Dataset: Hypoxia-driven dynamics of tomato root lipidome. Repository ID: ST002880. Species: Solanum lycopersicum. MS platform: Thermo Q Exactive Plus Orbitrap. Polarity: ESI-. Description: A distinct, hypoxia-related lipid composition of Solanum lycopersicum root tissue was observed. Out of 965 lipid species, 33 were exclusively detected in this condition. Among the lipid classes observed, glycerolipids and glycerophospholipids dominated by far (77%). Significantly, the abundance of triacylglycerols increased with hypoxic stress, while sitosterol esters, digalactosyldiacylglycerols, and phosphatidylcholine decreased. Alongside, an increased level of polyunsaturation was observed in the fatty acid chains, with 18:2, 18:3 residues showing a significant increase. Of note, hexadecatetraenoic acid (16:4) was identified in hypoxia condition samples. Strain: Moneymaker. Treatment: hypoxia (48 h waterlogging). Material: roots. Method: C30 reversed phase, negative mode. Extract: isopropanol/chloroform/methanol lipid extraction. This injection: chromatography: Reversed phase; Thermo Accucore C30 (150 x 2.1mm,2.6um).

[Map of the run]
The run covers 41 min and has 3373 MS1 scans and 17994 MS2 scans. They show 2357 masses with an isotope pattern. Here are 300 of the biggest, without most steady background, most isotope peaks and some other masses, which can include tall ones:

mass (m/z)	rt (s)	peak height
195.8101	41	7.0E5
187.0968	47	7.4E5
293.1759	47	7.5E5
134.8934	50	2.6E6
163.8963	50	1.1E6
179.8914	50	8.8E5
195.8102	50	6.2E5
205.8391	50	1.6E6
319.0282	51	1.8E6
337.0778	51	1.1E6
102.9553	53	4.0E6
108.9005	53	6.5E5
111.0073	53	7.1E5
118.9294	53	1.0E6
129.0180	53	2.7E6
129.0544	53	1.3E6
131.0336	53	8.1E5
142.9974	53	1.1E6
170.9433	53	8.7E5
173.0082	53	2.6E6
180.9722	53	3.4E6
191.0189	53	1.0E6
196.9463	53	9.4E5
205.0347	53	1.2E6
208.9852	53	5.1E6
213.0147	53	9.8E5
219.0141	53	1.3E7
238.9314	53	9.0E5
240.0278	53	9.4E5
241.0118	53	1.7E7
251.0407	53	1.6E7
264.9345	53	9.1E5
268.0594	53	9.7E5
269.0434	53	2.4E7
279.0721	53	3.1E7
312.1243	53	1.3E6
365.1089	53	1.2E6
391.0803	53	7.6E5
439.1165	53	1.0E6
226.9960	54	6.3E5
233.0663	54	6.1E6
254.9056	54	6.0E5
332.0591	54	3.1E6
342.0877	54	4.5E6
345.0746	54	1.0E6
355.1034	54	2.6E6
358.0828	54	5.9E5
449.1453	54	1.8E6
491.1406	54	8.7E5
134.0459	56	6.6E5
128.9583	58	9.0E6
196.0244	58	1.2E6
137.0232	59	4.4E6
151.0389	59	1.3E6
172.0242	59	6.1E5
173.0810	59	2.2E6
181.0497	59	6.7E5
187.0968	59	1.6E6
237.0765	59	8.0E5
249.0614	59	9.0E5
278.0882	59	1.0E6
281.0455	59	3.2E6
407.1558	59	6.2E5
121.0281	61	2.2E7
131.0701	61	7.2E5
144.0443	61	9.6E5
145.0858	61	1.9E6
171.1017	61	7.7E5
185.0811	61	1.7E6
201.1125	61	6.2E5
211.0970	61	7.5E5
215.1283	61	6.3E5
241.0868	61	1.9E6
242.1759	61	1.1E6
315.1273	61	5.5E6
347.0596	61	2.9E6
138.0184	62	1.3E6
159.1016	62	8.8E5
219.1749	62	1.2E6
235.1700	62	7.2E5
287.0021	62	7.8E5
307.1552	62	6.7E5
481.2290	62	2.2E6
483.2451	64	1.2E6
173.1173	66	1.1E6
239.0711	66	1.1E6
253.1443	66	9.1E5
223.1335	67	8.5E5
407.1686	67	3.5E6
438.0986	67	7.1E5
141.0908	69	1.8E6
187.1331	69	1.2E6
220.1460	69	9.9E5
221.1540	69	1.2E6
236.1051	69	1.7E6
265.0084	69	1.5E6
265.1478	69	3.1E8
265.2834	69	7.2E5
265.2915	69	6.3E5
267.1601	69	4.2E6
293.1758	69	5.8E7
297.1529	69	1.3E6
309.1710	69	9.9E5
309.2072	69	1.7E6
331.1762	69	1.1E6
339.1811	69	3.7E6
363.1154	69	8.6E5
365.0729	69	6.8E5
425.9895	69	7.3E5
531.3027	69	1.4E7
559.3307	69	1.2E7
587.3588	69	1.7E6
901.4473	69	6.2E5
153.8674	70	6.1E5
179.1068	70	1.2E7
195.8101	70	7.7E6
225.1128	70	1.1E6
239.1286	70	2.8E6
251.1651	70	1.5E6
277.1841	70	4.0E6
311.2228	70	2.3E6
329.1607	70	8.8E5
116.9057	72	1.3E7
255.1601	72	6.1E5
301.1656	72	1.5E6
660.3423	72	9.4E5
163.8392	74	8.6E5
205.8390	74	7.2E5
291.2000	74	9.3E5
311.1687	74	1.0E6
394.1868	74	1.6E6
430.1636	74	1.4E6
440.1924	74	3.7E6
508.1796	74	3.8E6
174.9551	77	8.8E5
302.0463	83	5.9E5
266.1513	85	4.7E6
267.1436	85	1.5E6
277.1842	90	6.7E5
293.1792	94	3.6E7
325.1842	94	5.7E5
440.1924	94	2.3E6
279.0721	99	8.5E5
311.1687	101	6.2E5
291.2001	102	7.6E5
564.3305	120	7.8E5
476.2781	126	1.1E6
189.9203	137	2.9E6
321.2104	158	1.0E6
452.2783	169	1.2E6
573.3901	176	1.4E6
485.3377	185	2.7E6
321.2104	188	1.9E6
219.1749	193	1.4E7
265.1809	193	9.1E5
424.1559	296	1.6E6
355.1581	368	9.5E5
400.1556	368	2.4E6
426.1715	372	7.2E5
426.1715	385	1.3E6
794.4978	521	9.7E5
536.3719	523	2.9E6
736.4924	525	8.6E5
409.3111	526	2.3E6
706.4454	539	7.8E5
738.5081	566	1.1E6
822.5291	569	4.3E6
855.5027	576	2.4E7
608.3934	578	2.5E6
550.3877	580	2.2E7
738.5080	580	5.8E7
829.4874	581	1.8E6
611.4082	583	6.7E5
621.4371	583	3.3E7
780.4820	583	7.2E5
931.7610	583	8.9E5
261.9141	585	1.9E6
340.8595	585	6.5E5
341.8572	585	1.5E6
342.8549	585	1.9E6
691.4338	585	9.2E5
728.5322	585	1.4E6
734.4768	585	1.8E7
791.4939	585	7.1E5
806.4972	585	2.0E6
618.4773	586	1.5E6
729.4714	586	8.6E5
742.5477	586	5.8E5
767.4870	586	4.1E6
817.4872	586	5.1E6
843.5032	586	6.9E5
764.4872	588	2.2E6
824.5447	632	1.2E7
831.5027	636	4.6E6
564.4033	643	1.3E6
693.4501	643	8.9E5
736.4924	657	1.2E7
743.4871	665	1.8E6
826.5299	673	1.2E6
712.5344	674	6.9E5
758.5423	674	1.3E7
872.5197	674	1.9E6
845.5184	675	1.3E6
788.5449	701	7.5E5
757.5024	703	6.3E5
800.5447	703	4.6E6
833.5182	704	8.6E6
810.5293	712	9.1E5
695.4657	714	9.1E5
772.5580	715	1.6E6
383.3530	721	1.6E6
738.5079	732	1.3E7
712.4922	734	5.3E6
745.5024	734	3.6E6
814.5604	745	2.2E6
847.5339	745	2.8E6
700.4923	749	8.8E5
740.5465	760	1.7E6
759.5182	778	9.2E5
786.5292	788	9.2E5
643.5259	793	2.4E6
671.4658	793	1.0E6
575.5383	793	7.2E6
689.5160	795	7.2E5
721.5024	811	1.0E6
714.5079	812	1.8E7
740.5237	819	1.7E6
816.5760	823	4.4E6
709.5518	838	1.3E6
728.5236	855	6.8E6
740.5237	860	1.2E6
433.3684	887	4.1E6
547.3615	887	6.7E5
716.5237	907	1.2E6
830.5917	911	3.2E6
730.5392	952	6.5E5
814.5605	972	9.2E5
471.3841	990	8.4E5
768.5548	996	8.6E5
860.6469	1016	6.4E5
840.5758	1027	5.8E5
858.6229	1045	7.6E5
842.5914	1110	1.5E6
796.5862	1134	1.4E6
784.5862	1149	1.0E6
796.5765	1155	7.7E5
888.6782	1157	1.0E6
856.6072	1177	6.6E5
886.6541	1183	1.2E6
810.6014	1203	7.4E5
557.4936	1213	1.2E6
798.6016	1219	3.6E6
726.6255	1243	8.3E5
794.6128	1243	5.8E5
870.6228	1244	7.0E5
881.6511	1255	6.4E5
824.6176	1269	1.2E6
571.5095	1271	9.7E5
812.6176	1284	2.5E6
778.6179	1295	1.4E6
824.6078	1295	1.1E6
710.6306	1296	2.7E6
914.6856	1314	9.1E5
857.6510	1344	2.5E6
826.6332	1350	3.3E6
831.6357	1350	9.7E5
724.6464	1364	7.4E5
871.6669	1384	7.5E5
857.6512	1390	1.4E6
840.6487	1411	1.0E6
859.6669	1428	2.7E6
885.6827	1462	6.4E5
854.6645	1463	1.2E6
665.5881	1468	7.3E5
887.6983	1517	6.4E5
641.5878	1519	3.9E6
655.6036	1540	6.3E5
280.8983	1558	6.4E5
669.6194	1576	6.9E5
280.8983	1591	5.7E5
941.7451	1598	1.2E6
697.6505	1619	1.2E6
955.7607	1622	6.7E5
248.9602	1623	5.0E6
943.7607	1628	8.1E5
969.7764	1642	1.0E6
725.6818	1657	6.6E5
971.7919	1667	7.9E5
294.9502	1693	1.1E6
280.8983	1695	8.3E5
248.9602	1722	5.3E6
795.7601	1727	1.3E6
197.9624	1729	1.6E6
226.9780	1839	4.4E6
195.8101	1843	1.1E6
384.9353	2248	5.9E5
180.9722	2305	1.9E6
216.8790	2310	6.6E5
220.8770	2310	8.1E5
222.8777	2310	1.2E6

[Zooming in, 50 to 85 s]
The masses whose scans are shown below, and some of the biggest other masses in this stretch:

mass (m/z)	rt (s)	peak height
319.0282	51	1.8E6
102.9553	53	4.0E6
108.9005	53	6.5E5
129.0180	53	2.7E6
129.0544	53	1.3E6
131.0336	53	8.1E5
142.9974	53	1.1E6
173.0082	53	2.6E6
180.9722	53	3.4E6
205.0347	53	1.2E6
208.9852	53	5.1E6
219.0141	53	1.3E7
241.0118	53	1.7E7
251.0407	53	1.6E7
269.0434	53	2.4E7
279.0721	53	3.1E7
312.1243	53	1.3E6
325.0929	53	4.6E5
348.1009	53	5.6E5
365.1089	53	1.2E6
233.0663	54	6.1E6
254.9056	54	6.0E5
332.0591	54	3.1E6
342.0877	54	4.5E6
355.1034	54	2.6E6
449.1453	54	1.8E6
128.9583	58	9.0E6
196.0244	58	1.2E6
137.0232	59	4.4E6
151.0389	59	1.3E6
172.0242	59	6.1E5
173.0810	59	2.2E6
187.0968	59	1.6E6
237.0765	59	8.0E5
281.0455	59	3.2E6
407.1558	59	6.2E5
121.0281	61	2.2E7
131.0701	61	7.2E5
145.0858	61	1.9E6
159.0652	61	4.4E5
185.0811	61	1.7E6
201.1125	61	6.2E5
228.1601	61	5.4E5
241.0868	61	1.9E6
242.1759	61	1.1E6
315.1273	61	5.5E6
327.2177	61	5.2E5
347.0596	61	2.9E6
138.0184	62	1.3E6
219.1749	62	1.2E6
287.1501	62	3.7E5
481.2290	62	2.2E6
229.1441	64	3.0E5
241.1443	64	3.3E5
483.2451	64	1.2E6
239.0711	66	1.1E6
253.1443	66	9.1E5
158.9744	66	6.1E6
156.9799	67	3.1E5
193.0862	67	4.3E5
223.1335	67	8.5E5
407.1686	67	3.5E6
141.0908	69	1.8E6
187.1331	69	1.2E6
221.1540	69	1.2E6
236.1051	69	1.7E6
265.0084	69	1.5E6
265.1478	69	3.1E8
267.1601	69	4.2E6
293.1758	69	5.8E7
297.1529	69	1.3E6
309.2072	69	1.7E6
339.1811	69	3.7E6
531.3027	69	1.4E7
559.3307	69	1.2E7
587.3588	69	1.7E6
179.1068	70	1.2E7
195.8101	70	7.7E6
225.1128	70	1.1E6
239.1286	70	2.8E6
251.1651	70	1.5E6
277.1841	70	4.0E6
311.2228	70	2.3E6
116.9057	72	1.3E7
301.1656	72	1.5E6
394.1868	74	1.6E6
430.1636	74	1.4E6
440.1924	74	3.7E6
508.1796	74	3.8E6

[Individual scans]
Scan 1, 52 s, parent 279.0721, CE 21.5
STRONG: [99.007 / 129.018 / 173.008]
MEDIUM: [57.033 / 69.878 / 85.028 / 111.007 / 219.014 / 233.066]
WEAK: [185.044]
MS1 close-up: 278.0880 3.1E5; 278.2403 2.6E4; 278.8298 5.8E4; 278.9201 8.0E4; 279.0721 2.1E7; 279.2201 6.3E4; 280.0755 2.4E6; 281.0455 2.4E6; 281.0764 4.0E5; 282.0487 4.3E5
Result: Composition C10H15O9-; not identified further.

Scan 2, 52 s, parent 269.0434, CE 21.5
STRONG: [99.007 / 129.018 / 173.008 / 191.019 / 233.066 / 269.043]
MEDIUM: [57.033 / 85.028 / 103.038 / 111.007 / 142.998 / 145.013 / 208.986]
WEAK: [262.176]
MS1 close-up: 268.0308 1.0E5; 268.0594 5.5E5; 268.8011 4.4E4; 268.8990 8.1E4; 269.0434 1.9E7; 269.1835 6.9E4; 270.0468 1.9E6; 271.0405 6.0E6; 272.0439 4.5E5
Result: Elutes with scan 1, and the two masses fit one molecule, C9H14O7, as [M+HCOO]- there and [M+Cl]- here. So this ion is probably C9H14ClO7-.
Peak assignments:
  142.998 C5H3O5-
  173.008 C6H5O6-
  191.019 C6H7O7- (C3H7Cl lost)
  208.986 C6H6ClO6- (C3H8O lost)
  233.066 C9H13O7- (HCl lost)
  269.043 C9H14ClO7- precursor

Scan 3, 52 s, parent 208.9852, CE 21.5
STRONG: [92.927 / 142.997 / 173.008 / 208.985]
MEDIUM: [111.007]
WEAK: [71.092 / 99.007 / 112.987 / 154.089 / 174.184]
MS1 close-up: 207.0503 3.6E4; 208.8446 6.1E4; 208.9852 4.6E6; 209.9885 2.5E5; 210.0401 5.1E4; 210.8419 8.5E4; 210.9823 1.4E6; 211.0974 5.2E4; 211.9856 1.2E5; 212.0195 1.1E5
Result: Mass differences fit HCl to 173.008, H3PO4 to 111.007. No confident formula. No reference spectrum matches.

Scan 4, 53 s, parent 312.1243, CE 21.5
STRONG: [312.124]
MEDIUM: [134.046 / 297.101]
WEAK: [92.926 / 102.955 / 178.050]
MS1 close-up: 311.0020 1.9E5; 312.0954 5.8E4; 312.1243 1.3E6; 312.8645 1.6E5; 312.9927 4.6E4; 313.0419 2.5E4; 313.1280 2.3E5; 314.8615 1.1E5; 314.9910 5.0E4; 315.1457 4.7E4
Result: Likely feruloyltyramine, COc1cc(C=CC(=O)NCCc2ccc(O)cc2)ccc1O or a close isomer (C18H19NO4, [M-H]-). Estimated probability 0.83.
Peak assignments:
  134.046 C4H8NO4-
  178.050 C9H8NO3-
  297.101 C17H15NO4-•
  312.124 C18H18NO4- precursor
Ranked candidates for C18H19NO4 [M-H]-:
  feruloyltyramine, COc1cc(C=CC(=O)NCCc2ccc(O)cc2)ccc1O: 0.49
  COc1ccc(C=CC(=O)NCCc2ccc(O)cc2)cc1O: 0.05
  N-Caffeoyl O-methyltyramine, COc1ccc(CCNC(=O)C=Cc2ccc(O)c(O)c2)cc1: 0.04
  none of these: 0.42

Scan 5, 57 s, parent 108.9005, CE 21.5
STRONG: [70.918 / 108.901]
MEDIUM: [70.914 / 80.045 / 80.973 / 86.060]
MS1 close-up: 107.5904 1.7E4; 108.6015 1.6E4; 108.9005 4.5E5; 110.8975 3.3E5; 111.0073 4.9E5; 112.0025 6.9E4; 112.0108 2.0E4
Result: Reads as inorganic or metal-containing ion. Estimated probability 0.65.

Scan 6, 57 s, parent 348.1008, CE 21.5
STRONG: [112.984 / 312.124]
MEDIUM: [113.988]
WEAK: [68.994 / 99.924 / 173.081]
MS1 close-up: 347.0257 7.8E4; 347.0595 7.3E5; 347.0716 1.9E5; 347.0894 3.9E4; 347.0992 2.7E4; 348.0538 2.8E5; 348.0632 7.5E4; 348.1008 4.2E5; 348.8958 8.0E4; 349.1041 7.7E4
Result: Appears at about the same time as scan 4, and the two masses fit one molecule, C18H19NO4, as [M-H]- there and [M+Cl]- here. So this ion is probably C18H19ClNO4-.

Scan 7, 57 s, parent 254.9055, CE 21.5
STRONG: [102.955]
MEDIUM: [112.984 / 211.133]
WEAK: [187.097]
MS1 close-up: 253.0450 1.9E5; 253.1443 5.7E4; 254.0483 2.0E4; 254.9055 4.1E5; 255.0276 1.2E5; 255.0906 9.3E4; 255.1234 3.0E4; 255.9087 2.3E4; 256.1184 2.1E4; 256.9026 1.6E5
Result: Reads as inorganic or metal-containing ion. Estimated probability 0.80.

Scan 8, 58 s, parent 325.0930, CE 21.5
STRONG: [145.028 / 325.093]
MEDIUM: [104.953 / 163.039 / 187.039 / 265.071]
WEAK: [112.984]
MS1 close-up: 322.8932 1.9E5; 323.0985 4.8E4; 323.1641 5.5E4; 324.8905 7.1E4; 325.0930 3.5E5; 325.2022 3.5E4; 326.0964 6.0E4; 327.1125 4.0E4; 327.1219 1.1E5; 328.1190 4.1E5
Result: Composition C15H17O8-; not identified further.

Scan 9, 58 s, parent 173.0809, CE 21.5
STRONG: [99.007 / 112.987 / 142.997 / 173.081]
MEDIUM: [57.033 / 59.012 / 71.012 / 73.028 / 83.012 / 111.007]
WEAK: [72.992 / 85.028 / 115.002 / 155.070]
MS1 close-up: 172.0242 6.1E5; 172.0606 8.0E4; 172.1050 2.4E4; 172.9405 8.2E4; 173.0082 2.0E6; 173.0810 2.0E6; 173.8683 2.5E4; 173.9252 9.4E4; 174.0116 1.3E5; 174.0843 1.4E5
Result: Reads as inorganic or metal-containing ion. A better scan would help confirm this. Estimated probability 0.78. The spectrum may be mixed.

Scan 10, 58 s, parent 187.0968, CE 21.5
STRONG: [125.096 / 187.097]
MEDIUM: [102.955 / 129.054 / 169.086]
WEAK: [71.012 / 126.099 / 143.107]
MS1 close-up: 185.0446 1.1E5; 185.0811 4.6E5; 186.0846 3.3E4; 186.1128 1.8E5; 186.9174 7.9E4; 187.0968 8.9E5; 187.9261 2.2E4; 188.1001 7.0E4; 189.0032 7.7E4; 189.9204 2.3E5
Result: C9H15O4-; most likely C9H16O4 as [M-H]-. No structure assigned.

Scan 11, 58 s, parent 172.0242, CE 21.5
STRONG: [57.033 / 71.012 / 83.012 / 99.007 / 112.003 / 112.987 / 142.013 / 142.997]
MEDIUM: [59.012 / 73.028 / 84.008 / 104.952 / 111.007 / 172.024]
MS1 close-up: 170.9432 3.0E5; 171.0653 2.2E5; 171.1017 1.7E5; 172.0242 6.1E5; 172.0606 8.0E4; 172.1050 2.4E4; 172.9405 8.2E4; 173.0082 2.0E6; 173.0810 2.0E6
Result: Mass differences fit CH2O to 142.013, C2H4O2 to 112.003. No confident formula. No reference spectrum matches.

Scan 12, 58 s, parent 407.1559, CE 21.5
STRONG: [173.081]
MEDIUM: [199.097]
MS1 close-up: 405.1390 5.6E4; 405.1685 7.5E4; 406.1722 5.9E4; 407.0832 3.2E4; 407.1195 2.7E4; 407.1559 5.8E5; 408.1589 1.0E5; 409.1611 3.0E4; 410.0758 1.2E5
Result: C17H27O11-; most likely C16H26O9 as [M+HCOO]-. No structure assigned. A better scan would help confirm this. Estimated probability 0.91.
Peak assignments:
  173.081 C8H13O4-
  199.097 C10H15O4-

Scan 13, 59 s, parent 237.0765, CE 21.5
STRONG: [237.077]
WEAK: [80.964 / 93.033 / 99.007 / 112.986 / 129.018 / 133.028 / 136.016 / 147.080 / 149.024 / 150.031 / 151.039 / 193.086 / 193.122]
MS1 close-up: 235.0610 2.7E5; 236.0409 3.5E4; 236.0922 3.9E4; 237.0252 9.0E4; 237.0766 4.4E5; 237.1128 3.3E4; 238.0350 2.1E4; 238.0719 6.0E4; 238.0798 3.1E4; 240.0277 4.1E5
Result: Mass differences fit CO2 to 193.086. No confident formula. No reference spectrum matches.

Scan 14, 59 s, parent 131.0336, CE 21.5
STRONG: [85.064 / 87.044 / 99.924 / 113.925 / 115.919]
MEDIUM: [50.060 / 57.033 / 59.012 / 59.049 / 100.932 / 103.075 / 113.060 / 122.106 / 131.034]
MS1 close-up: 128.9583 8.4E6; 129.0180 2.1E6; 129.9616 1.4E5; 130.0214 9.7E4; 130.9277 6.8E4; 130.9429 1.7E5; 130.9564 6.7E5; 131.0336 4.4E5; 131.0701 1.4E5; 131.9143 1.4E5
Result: No confident formula. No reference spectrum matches. The spectrum may be mixed.

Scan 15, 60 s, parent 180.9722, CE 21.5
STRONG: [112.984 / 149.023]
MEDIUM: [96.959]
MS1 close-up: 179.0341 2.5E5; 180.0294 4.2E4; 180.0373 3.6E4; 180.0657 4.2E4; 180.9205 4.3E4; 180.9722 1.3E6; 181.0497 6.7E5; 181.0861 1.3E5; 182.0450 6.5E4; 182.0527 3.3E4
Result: Reads as inorganic or metal-containing ion. A better scan would help confirm this. Estimated probability 0.78.

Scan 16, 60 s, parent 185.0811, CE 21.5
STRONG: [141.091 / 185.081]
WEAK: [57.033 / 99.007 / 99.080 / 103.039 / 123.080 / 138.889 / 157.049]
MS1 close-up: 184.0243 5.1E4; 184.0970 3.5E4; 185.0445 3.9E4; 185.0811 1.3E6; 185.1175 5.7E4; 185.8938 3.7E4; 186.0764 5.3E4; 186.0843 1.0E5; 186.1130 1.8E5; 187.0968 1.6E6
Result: C9H13O4-; most likely C9H14O4 as [M-H]-. No structure assigned.

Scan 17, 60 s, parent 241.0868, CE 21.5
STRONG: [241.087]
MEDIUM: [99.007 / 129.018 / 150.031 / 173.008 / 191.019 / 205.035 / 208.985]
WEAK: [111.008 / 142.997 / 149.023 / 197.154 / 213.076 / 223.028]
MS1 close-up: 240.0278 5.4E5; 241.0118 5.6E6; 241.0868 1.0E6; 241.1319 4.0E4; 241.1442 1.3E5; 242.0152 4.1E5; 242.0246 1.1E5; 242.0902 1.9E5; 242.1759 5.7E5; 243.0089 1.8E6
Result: Composition C15H13O3-; not identified further. Possibly formed in the source. The spectrum may be mixed.

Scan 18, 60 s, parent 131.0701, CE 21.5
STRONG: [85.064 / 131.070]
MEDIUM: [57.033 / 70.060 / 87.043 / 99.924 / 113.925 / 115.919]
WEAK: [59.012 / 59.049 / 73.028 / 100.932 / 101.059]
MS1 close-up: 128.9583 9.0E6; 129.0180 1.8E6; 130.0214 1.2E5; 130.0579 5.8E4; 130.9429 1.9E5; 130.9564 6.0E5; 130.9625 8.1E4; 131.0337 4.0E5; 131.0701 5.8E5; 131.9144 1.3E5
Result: Mass differences fit CH2O2 to 85.064. No confident formula. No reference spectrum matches. The spectrum may be mixed.

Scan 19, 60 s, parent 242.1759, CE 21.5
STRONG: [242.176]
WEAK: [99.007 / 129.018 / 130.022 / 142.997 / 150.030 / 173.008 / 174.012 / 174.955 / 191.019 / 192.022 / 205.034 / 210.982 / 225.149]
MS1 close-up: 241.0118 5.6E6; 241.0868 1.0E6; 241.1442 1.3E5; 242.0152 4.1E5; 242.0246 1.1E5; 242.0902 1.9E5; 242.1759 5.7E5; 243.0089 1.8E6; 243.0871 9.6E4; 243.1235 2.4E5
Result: Ion formula probably C13H24NO3-. A better scan would help confirm this. The spectrum may be mixed.

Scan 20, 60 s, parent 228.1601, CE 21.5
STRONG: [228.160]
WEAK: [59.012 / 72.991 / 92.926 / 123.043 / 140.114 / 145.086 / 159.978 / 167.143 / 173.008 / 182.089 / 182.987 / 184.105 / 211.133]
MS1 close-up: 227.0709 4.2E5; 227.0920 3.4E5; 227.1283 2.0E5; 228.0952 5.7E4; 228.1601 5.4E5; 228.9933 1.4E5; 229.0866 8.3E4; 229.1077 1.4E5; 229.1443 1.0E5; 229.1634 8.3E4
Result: Mass differences fit NH3 to 211.133. No confident formula. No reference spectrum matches.

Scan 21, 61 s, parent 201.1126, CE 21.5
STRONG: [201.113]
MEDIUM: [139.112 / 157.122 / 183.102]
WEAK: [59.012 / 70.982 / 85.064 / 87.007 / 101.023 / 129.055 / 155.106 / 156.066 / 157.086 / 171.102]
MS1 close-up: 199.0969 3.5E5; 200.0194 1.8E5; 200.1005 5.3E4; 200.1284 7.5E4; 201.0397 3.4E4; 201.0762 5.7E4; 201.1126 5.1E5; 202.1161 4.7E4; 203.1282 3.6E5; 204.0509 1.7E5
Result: Composition C10H17O4-; not identified further.

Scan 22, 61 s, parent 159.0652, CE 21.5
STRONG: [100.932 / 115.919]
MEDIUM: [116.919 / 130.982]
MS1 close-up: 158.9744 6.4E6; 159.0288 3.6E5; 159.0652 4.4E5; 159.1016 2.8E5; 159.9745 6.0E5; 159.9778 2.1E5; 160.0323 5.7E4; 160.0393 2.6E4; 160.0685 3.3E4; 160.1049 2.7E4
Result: Reads as inorganic or metal-containing ion. Estimated probability 0.80. The spectrum may be mixed.

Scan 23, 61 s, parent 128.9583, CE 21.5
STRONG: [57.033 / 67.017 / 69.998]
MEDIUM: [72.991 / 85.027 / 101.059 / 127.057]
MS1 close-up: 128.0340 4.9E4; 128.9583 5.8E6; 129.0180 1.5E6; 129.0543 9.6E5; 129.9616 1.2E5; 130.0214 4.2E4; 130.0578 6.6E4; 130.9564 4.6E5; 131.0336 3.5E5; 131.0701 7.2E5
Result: Reads as inorganic or metal-containing ion. A better scan would help confirm this. Estimated probability 0.78.

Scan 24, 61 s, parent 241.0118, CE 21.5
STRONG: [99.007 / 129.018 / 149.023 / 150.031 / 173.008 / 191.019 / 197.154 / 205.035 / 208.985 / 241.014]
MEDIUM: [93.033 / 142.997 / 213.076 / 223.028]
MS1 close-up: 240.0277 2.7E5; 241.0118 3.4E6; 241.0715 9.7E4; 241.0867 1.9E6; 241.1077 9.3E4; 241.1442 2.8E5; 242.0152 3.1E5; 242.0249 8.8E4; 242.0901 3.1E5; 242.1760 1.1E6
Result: Mass differences fit CH4O to 208.985, HCl to 205.035. No confident formula. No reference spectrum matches.

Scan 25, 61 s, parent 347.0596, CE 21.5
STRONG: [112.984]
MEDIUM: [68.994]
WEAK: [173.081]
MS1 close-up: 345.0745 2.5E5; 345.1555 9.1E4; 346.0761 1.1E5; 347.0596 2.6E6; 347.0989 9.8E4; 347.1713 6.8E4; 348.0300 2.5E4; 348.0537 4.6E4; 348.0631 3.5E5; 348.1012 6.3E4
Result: Ion formula probably C11H14F3O9-. Another ion of the same compound would help confirm this.

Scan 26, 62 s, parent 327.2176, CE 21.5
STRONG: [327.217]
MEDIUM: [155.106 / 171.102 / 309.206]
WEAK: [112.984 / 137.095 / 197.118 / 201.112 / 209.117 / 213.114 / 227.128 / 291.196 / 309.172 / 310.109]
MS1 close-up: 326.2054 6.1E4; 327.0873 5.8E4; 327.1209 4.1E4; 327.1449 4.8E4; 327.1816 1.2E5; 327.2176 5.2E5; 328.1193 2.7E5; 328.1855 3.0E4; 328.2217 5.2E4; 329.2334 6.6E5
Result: Composition C18H31O5-; not identified further. A better scan would help confirm this. Estimated probability 0.98.
Peak assignments:
  171.102 C9H15O3-
  197.118 C11H17O3-
  201.112 C10H17O4-
  227.128 C12H19O4-
  291.196 C18H27O3- (2 H2O lost)
  309.206 C18H29O4- (H2O lost)
  327.217 C18H31O5- precursor

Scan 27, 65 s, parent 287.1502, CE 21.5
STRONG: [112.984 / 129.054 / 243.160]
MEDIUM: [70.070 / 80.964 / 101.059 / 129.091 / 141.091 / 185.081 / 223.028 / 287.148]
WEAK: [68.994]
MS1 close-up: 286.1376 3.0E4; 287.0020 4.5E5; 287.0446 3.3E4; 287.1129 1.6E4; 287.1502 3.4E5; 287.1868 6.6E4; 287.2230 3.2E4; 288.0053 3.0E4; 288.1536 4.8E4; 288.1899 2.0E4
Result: Composition C14H23O6-; not identified further. Another ion of the same compound would help confirm this. The spectrum may be mixed.

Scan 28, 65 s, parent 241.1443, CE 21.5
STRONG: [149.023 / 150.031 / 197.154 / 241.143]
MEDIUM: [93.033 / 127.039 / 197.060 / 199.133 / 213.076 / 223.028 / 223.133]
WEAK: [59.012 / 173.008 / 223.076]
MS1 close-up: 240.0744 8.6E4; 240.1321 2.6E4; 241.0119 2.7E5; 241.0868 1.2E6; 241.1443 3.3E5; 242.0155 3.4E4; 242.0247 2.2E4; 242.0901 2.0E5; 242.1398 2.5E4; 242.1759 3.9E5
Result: Ion formula probably C13H21O4-. The spectrum may be mixed.

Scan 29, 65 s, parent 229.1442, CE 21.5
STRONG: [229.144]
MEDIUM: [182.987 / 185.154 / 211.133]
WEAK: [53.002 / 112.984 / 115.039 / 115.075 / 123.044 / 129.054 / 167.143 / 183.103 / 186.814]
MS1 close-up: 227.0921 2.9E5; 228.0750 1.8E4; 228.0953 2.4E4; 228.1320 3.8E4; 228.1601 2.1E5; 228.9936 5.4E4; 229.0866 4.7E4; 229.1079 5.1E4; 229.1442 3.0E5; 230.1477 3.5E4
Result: C12H21O4-; most likely C12H22O4 as [M-H]-. No structure assigned.

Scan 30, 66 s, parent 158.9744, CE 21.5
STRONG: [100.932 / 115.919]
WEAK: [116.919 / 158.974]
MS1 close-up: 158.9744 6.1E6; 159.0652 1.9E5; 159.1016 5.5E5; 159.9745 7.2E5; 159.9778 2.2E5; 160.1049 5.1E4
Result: Reads as inorganic or metal-containing ion. Estimated probability 0.80.

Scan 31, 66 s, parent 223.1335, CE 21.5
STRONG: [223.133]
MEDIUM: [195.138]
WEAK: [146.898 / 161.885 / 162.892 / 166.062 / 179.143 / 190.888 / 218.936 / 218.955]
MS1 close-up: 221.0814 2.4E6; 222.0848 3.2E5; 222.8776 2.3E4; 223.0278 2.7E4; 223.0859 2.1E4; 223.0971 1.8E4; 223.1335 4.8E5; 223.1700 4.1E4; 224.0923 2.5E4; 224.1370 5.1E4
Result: C13H19O3-; most likely C13H20O3 as [M-H]-. No structure assigned. A better scan would help confirm this. Estimated probability 0.91.
Peak assignments:
  179.143 C12H19O- (CO2 lost)
  195.138 C12H19O2- (CO lost)
  223.133 C13H19O3- precursor

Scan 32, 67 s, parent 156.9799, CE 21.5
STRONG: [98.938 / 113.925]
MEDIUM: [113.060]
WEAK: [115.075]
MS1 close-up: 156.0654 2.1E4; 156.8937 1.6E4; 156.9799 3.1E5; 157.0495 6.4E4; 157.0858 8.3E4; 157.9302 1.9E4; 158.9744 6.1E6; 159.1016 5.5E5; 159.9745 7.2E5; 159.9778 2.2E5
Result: Reads as inorganic or metal-containing ion. Estimated probability 0.80.

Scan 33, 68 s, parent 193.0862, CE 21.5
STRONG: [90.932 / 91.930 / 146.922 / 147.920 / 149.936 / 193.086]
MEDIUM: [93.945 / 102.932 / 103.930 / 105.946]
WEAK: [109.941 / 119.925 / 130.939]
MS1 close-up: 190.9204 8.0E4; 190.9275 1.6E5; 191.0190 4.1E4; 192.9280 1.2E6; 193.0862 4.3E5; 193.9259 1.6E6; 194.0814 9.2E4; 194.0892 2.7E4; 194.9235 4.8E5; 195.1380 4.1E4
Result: Reads as inorganic or metal-containing ion. Estimated probability 0.80. The spectrum may be mixed.

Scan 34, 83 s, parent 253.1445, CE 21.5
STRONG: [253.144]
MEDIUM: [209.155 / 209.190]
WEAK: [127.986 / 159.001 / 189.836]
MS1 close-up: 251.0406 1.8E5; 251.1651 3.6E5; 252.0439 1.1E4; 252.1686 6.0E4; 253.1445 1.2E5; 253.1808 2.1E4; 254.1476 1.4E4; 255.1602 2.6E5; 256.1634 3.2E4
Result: Composition C14H21O4-; not identified further.

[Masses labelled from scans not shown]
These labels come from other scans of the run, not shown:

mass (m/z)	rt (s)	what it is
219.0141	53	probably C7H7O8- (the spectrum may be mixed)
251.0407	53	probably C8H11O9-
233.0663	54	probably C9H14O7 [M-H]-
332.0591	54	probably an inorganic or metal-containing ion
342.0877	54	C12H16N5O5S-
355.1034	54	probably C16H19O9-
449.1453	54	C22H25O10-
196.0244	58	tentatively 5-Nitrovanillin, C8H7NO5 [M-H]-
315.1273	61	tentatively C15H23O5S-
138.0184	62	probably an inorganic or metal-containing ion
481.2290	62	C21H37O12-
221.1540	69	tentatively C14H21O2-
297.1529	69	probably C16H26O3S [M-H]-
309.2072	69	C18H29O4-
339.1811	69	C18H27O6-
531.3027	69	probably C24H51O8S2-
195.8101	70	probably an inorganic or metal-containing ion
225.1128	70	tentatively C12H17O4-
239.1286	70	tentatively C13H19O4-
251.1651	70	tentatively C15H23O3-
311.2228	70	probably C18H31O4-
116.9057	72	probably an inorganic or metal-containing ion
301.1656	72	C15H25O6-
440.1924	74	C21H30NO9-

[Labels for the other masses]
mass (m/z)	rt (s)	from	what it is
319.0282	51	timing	probably [M+HCOO+HCOONa]- of the molecule that gives 251.0407 (C7H10O7)
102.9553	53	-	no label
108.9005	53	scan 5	probably an inorganic or metal-containing ion
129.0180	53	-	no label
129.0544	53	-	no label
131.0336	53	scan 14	no label
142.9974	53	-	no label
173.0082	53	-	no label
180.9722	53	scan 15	probably an inorganic or metal-containing ion
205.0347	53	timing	probably [M-H]- of the molecule that gives 251.0407 (C7H10O7)
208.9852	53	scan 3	no label
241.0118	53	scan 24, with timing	probably [M+Cl]- of the molecule that gives 251.0407 (C7H10O7)
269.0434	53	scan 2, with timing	probably [M+Cl]- of the molecule that gives 233.0663 (C9H14O7)
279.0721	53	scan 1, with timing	probably [M+HCOO]- of the molecule that gives 233.0663 (C9H14O7)
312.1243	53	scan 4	likely feruloyltyramine or an isomer, C18H19NO4 [M-H]-
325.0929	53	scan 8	probably C15H17O8-
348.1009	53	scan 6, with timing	probably [M+Cl]- of the molecule that gives 312.1243 (likely feruloyltyramine or an isomer)
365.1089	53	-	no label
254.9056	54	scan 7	probably an inorganic or metal-containing ion
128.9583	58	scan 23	probably an inorganic or metal-containing ion
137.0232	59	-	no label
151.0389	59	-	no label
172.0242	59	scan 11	no label
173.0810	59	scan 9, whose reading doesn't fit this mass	no label
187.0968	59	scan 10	probably C9H16O4 [M-H]-
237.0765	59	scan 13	no label
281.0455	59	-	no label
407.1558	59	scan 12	probably C16H26O9 [M+HCOO]-
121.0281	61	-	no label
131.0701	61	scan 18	no label
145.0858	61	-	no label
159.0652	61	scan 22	probably an inorganic or metal-containing ion
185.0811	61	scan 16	probably C9H14O4 [M-H]-
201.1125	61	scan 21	probably C10H17O4-
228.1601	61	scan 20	no label
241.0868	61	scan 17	probably C15H13O3- (the spectrum may be mixed)
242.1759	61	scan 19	tentatively C13H24NO3- (the spectrum may be mixed)
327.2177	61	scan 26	probably C18H31O5-
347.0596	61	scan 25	tentatively C11H14F3O9-
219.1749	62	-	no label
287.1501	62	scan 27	probably C14H23O6- (the spectrum may be mixed)
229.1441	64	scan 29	probably C12H22O4 [M-H]-
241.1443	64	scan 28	tentatively C13H21O4- (the spectrum may be mixed)
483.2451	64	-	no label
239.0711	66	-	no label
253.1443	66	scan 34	probably C14H21O4-
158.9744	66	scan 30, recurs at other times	probably an inorganic or metal-containing ion (perhaps background, or a peak's tail)
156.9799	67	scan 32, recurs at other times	probably an inorganic or metal-containing ion (perhaps background, or a peak's tail)
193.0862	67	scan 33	probably an inorganic or metal-containing ion
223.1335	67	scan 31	probably C13H20O3 [M-H]-
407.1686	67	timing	probably [M+HCOO+HCOONa]- of the molecule that gives 339.1811 (C17H26O4)
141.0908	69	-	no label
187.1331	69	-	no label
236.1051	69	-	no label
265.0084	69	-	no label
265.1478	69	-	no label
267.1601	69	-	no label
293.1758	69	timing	probably [M-H]- of the molecule that gives 339.1811 (C17H26O4)
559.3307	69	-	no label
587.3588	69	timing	probably [2M-H]- of the molecule that gives 339.1811 (C17H26O4)
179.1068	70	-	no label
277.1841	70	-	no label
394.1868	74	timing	probably [M-H]- of the molecule that gives 440.1924 (C20H29NO7)
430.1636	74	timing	probably [M+Cl]- of the molecule that gives 440.1924 (C20H29NO7)
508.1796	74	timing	probably [M+HCOO+HCOONa]- of the molecule that gives 440.1924 (C20H29NO7)

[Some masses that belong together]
- At 53 s, 2 masses probably come from one molecule, likely feruloyltyramine or an isomer (C18H19NO4): 312.1243 [M-H]- and 348.1009 [M+Cl]-.
- At 53 s, 4 masses probably come from one molecule, C7H10O7: 251.0407 [M+HCOO]-, 205.0347 [M-H]-, 241.0118 [M+Cl]- and 319.0282 [M+HCOO+HCOONa]-.
- At 54 s, 3 masses probably come from one molecule, C9H14O7: 233.0663 [M-H]-, 279.0721 [M+HCOO]- and 269.0434 [M+Cl]-.
- At 69 s, 4 masses probably come from one molecule, C17H26O4: 339.1811 [M+HCOO]-, 293.1758 [M-H]-, 407.1686 [M+HCOO+HCOONa]- and 587.3588 [2M-H]-.
- At 74 s, 4 masses probably come from one molecule, C20H29NO7: 440.1924 [M+HCOO]-, 394.1868 [M-H]-, 430.1636 [M+Cl]- and 508.1796 [M+HCOO+HCOONa]-.